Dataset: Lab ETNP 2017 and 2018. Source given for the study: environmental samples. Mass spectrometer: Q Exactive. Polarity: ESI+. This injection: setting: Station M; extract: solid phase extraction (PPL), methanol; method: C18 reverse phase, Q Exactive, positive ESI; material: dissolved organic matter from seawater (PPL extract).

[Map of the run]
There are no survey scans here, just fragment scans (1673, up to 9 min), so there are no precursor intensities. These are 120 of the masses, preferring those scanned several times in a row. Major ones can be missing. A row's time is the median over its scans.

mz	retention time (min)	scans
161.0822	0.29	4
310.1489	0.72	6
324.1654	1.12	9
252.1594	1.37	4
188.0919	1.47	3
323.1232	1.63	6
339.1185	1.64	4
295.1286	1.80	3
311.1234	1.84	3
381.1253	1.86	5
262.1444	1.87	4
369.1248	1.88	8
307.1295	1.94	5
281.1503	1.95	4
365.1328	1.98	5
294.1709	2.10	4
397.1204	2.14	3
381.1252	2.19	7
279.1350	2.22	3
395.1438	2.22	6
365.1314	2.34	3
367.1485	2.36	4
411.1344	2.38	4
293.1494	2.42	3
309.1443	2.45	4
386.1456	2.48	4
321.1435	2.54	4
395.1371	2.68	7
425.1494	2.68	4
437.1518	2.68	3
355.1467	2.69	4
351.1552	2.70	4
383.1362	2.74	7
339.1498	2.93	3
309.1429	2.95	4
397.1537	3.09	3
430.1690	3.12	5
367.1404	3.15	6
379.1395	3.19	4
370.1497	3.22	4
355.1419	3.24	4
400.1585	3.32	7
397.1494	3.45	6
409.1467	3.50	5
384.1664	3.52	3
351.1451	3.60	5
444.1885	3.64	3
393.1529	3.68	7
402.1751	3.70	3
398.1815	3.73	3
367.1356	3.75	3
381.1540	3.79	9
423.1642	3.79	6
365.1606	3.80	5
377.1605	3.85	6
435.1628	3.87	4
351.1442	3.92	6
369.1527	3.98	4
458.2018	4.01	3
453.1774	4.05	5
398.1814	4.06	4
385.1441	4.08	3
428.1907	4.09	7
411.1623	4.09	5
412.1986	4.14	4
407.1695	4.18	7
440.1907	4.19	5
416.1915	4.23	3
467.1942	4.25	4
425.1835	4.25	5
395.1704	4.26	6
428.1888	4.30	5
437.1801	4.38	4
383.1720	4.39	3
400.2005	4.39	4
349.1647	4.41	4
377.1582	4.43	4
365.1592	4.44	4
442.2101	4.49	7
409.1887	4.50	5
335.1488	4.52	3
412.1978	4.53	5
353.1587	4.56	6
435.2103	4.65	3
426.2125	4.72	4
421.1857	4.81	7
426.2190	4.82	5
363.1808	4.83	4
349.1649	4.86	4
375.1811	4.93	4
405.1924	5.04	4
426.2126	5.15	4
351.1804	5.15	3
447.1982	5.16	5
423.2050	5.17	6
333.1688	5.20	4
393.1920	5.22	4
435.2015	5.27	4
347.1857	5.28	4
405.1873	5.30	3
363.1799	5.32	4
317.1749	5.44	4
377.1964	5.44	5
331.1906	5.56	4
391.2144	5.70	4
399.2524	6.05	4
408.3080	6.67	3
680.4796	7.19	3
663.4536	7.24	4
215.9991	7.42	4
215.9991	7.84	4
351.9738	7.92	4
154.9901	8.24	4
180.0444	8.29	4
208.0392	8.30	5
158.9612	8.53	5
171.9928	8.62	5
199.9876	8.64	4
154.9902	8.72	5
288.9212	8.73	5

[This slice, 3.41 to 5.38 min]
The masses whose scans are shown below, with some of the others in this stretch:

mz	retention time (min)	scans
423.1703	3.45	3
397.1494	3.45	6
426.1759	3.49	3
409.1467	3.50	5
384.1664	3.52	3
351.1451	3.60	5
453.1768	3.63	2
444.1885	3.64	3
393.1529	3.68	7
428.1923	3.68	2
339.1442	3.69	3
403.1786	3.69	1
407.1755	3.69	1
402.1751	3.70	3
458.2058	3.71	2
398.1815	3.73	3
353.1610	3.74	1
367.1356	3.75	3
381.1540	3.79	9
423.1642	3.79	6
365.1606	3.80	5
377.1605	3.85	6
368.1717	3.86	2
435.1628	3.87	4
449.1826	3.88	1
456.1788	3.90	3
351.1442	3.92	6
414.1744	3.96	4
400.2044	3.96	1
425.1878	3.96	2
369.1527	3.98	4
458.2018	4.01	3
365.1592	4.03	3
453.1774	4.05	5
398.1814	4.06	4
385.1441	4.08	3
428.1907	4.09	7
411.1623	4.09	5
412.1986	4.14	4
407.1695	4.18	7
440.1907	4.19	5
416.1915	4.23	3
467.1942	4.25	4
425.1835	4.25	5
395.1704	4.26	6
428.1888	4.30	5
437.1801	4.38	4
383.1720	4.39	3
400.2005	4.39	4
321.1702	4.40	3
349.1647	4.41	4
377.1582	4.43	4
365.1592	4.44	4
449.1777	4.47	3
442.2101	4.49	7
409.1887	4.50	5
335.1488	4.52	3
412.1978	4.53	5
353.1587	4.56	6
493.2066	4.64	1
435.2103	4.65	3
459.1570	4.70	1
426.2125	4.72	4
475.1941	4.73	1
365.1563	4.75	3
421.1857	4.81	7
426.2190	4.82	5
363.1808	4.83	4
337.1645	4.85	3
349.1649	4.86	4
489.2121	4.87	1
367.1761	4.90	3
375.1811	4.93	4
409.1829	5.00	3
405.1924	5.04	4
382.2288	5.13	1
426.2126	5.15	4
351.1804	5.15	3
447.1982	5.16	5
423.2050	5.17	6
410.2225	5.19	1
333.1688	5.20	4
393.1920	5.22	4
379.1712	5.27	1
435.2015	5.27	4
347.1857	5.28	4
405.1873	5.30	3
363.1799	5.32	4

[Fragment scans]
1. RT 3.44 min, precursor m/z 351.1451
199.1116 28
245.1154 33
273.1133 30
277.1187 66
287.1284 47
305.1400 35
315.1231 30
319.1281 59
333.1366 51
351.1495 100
Precursor loses 2 H2O to 315.1231, CH2O2 to 305.1400, CH2O2 + H2O to 287.1284. No formula scored well. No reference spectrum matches.

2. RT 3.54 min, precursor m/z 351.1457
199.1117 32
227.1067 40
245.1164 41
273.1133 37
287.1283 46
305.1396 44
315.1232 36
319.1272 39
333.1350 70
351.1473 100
Precursor loses H2O to 333.1350, CH2O2 to 305.1396. Formula candidates: C19H19N4O3+, score 0.37. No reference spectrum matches.

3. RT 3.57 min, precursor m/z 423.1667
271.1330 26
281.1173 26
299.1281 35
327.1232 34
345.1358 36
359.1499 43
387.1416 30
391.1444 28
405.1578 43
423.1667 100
Ion C21H27O9+, likely [M+H]+ of C21H26O9; structure open.
Annotated peaks: 423.1667: C21H27O9+ precursor; 359.1499: C20H23O6+; 327.1232: C19H19O5+; 299.1281: C18H19O4+; 281.1173: C18H17O3+; 271.1330: C17H19O3+

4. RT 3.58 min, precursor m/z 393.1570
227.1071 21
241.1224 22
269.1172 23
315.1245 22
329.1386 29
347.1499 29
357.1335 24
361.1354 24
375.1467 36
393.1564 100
Reads as calcium adduct ion (CaC16H32NO5Cl+).

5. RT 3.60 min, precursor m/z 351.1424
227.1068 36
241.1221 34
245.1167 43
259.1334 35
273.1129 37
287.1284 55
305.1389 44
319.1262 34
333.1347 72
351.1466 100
No formula scored well. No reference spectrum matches.

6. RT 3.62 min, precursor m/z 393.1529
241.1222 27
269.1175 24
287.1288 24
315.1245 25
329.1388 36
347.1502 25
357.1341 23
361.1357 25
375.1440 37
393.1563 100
Tentative composition C20H25O8+. A better scan would help confirm this.
Annotated peaks: 393.1563: C20H25O8+ precursor; 375.1440: C20H23O7+; 357.1341: C20H21O6+; 347.1502: C19H23O6+; 329.1388: C19H21O5+; 287.1288: C17H19O4+; 269.1175: C17H17O3+; 241.1222: C16H17O2+

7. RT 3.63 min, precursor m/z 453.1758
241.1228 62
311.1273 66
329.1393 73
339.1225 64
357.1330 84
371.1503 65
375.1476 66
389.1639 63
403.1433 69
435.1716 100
Tentative composition C22H29O10+.
Annotated peaks: 371.1503: C21H23O6+; 357.1330: C20H21O6+; 339.1225: C20H19O5+; 329.1393: C19H21O5+; 311.1273: C19H19O4+; 241.1228: C16H17O2+

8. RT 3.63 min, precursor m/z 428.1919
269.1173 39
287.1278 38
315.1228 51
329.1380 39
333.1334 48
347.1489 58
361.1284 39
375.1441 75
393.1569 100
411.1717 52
Ion C20H30NO9+, likely [M+NH4]+ of C20H26O9; structure open.
Annotated peaks: 375.1441: C20H23O7+; 361.1284: C19H21O7+; 347.1489: C19H23O6+; 333.1334: C18H21O6+; 329.1380: C19H21O5+; 315.1228: C18H19O5+; 287.1278: C17H19O4+; 269.1173: C17H17O3+

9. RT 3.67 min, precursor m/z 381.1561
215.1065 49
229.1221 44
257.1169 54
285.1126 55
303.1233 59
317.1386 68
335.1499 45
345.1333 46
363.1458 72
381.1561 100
Ion C19H25O8+, likely [M+H]+ of C19H24O8; structure open.
Annotated peaks: 381.1561: C19H25O8+ precursor; 345.1333: C19H21O6+; 335.1499: C18H23O6+; 317.1386: C18H21O5+; 303.1233: C17H19O5+; 285.1126: C17H17O4+; 257.1169: C16H17O3+; 229.1221: C15H17O2+; 215.1065: C14H15O2+

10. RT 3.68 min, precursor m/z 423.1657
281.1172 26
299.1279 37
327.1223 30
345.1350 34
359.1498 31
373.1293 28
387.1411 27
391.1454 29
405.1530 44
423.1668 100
Ion C21H27O9+, likely [M+H]+ of C21H26O9; structure open.
Annotated peaks: 423.1668: C21H27O9+ precursor; 405.1530: C21H25O8+; 373.1293: C20H21O7+; 359.1498: C20H23O6+; 327.1223: C19H19O5+; 299.1279: C18H19O4+; 281.1172: C18H17O3+

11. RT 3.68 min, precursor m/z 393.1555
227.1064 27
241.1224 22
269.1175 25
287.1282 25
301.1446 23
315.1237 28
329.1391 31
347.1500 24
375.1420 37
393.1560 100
Ion C20H25O8+, likely [M+H]+ of C20H24O8; structure open.
Annotated peaks: 393.1560: C20H25O8+ precursor; 347.1500: C19H23O6+; 329.1391: C19H21O5+; 315.1237: C18H19O5+; 301.1446: C18H21O4+; 287.1282: C17H19O4+; 269.1175: C17H17O3+; 241.1224: C16H17O2+; 227.1064: C15H15O2+

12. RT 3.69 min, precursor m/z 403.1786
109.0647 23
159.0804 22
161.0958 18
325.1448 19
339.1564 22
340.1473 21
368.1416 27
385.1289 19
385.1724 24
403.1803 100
Ion formula C18H28NO9+; adduct and structure open. What was isolated is the M+1 isotope of that ion.

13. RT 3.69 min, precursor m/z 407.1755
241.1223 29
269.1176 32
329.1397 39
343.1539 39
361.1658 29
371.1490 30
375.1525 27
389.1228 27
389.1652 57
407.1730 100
Reads as calcium adduct ion (CaC17H34NO5Cl+).

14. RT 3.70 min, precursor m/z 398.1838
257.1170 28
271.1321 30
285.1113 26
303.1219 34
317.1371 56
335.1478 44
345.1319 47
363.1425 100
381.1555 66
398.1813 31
Comes out with scan 9, and together they fit one molecule, C19H24O8, as [M+H]+ there and [M+NH4]+ here. Going by this scan only: No formula scored well. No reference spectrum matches.

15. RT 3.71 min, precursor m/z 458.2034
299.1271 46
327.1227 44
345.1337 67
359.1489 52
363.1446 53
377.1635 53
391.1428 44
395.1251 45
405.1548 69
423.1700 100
Ion C21H32NO10+, likely [M+NH4]+ of C21H28O10; structure open.
Annotated peaks: 405.1548: C21H25O8+; 363.1446: C19H23O7+; 359.1489: C20H23O6+; 345.1337: C19H21O6+; 327.1227: C19H19O5+; 299.1271: C18H19O4+

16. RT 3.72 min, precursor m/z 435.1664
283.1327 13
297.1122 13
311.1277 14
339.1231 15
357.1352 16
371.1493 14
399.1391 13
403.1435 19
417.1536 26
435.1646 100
Likely metal adduct ion.

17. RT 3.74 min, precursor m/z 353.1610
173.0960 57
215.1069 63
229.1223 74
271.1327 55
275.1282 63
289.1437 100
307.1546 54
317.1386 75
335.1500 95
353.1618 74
Precursor ion composition C19H21N4O3+; no structure assigned.
Annotated peaks: 353.1618: C19H21N4O3+ precursor; 335.1500: C19H19N4O2+; 317.1386: C19H17N4O+; 307.1546: C18H19N4O+; 289.1437: C18H17N4+; 275.1282: C17H15N4+; 271.1327: C17H19O3+; 229.1223: C15H17O2+; 215.1069: C14H15O2+; 173.0960: C12H13O+

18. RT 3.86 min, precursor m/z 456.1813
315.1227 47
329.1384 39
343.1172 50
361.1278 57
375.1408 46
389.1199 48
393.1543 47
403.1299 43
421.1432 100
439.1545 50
Likely metal adduct ion.

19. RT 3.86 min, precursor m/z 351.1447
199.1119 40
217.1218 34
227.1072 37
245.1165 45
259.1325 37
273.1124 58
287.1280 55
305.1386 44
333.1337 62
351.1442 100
Ion C18H23O7+, likely [M+H]+ of C18H22O7; structure open.
Annotated peaks: 351.1442: C18H23O7+ precursor; 333.1337: C18H21O6+; 305.1386: C17H21O5+; 287.1280: C17H19O4+; 273.1124: C16H17O4+; 259.1325: C16H19O3+; 245.1165: C15H17O3+; 227.1072: C15H15O2+; 217.1218: C14H17O2+; 199.1119: C14H15O+

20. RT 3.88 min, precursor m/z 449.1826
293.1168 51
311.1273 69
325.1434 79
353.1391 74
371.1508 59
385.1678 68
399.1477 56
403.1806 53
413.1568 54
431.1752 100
Tentative composition C23H29O9+.
Annotated peaks: 353.1391: C21H21O5+; 325.1434: C20H21O4+; 311.1273: C19H19O4+

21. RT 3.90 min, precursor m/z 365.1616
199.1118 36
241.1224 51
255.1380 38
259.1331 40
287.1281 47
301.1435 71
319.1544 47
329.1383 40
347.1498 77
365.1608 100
Formula candidates: C14H30NaO7S+, score 0.21. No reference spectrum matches.

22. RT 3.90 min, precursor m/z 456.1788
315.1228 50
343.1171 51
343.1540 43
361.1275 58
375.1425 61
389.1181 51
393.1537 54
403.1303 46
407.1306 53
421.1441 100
Likely metal adduct ion.

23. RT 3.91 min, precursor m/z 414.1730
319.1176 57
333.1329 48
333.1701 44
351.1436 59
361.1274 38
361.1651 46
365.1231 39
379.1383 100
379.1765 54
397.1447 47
No formula scored well. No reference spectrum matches.

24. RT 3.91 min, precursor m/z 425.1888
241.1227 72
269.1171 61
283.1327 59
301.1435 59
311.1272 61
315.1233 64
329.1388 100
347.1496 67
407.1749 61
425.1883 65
Reads as calcium adduct ion (CaC17H37O7S+).

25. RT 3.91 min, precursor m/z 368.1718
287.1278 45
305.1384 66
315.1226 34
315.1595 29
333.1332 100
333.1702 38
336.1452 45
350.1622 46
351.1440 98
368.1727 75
Comes out with scan 19, and together they fit one molecule, C18H22O7, as [M+H]+ there and [M+NH4]+ here. Without that clue: Precursor loses H2O to 350.1622, CH4O to 336.1452. No formula scored well. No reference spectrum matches.

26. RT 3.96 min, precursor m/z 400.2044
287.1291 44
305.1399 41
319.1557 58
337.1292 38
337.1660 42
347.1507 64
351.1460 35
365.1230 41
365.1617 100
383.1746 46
Likely metal adduct ion.

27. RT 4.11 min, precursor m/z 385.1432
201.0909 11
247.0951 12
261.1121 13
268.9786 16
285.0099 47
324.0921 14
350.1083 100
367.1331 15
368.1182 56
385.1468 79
Reads as calcium adduct ion (CaC18H30O4Cl+).

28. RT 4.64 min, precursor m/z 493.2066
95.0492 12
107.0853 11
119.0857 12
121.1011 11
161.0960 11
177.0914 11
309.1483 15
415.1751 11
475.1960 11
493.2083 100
Ion C25H33O10+, likely [M+H]+ of C25H32O10; structure open.
Annotated peaks: 493.2083: C25H33O10+ precursor; 475.1960: C25H31O9+; 415.1751: C23H27O7+; 309.1483: C20H21O3+; 177.0914: C11H13O2+; 161.0960: C11H13O+; 121.1011: C9H13+; 119.0857: C9H11+; 107.0853: C8H11+; 95.0492: C6H7O+

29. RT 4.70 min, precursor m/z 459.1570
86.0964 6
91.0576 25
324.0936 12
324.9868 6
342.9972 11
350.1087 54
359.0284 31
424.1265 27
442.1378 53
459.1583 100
By mass alone: 86.0964 C5H12N+. No formula scored well. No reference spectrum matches.

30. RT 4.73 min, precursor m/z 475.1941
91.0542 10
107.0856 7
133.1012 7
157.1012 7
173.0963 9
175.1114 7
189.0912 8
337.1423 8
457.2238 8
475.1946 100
Tentative composition C23H32NaO9+.
Annotated peaks: 475.1946: C23H32NaO9+ precursor; 189.0912: C12H13O2+; 175.1114: C12H15O+; 173.0963: C12H13O+; 157.1012: C12H13+; 133.1012: C10H13+; 107.0856: C8H11+; 91.0542: C7H7+

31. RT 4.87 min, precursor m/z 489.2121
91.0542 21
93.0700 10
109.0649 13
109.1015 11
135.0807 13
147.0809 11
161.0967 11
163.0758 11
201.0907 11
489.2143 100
Tentative composition C26H33O9+.
Annotated peaks: 489.2143: C26H33O9+ precursor; 201.0907: C13H13O2+; 163.0758: C10H11O2+; 161.0967: C11H13O+; 147.0809: C10H11O+; 135.0807: C9H11O+; 109.1015: C8H13+; 109.0649: C7H9O+; 93.0700: C7H9+; 91.0542: C7H7+

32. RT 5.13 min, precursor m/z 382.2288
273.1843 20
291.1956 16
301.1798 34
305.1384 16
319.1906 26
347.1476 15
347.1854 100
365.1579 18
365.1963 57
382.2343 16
Reads as calcium adduct ion (CaC14H38N4O3S+).

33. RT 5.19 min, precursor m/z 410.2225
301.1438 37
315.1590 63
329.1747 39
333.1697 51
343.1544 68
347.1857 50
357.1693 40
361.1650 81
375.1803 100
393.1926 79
No formula scored well. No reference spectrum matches.

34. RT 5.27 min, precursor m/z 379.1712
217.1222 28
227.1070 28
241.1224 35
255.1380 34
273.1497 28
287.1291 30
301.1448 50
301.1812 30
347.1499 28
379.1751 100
Reads as calcium adduct ion (CaC15H33NO5S+).

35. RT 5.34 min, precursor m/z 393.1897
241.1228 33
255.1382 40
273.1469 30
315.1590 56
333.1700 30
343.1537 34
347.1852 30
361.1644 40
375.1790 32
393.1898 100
Ion C21H29O7+, likely [M+H]+ of C21H28O7; structure open.
Annotated peaks: 393.1898: C21H29O7+ precursor; 375.1790: C21H27O6+; 361.1644: C20H25O6+; 347.1852: C20H27O5+; 343.1537: C20H23O5+; 333.1700: C19H25O5+; 315.1590: C19H23O4+; 255.1382: C17H19O2+; 241.1228: C16H17O2+

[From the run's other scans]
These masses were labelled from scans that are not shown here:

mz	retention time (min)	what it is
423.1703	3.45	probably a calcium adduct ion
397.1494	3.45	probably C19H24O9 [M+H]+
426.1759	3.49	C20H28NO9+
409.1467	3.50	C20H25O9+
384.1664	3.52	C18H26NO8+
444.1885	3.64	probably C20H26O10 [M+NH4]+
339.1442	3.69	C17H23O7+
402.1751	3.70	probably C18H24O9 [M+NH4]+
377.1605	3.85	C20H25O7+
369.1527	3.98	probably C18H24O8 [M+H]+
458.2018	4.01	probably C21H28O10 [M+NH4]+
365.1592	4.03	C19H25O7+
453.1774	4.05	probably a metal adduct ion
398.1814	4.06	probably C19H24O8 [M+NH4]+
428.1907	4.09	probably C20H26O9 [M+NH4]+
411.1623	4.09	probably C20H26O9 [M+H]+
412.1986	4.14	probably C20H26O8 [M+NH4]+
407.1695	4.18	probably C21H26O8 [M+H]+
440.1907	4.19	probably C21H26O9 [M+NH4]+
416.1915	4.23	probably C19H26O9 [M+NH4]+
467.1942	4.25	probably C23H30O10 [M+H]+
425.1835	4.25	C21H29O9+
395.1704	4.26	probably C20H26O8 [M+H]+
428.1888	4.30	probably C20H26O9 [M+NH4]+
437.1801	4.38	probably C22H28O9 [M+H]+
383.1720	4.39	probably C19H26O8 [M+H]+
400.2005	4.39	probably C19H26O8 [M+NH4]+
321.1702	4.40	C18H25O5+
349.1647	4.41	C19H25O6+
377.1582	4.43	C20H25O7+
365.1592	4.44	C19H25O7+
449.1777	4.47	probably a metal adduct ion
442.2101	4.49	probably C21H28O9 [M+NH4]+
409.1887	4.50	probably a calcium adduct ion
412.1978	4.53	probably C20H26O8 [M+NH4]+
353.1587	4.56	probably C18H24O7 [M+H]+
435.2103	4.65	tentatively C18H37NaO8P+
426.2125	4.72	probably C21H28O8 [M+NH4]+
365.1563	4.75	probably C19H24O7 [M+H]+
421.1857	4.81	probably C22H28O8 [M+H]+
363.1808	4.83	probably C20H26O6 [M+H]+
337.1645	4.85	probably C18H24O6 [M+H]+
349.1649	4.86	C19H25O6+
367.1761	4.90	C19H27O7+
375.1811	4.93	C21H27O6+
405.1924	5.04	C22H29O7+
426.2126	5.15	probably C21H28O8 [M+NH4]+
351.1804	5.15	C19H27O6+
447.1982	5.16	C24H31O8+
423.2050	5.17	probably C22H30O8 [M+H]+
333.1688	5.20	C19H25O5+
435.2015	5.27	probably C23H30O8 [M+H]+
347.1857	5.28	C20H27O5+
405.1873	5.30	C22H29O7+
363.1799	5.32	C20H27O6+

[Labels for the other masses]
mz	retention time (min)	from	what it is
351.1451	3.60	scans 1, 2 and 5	unknown
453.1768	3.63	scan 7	tentatively C22H29O10+
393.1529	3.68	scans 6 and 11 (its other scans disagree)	probably C20H24O8 [M+H]+
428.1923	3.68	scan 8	probably C20H26O9 [M+NH4]+
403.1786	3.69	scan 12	perhaps an isotope peak of C18H28NO9+
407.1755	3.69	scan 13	probably a calcium adduct ion
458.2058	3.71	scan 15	probably C21H28O10 [M+NH4]+
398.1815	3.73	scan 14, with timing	probably [M+NH4]+ of the molecule that gives 381.1540 (C19H24O8)
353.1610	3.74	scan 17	C19H21N4O3+
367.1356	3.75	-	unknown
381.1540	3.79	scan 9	probably C19H24O8 [M+H]+
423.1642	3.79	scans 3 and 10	probably C21H26O9 [M+H]+
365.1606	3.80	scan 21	unknown
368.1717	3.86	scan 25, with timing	probably [M+NH4]+ of the molecule that gives 351.1442 (C18H22O7)
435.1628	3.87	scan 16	probably a metal adduct ion
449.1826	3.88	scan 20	tentatively C23H29O9+
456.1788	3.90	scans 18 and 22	probably a metal adduct ion
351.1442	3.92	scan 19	probably C18H22O7 [M+H]+
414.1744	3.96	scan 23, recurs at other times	unknown (perhaps background, or a peak's tail)
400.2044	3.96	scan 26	probably a metal adduct ion
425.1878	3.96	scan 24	probably a calcium adduct ion
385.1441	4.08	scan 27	probably a calcium adduct ion
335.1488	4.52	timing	probably [M+H-H2O]+ of the molecule that gives 353.1587 (C18H24O7)
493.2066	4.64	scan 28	probably C25H32O10 [M+H]+
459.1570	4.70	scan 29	unknown
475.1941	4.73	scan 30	tentatively C23H32NaO9+
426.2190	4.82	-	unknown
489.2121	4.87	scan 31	tentatively C26H33O9+
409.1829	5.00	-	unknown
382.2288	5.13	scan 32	probably a calcium adduct ion
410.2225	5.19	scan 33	unknown
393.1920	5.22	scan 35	probably C21H28O7 [M+H]+
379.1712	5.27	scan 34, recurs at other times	probably a calcium adduct ion (perhaps background, or a peak's tail)

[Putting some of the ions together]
- At 3.79 min, 2 masses probably come from one molecule, C19H24O8: 381.1540 [M+H]+ and 398.1815 [M+NH4]+.
- At 3.92 min, 2 masses probably come from one molecule, C18H22O7: 351.1442 [M+H]+ and 368.1717 [M+NH4]+.
- At 4.56 min, 2 masses probably come from one molecule, C18H24O7: 353.1587 [M+H]+ and 335.1488 [M+H-H2O]+.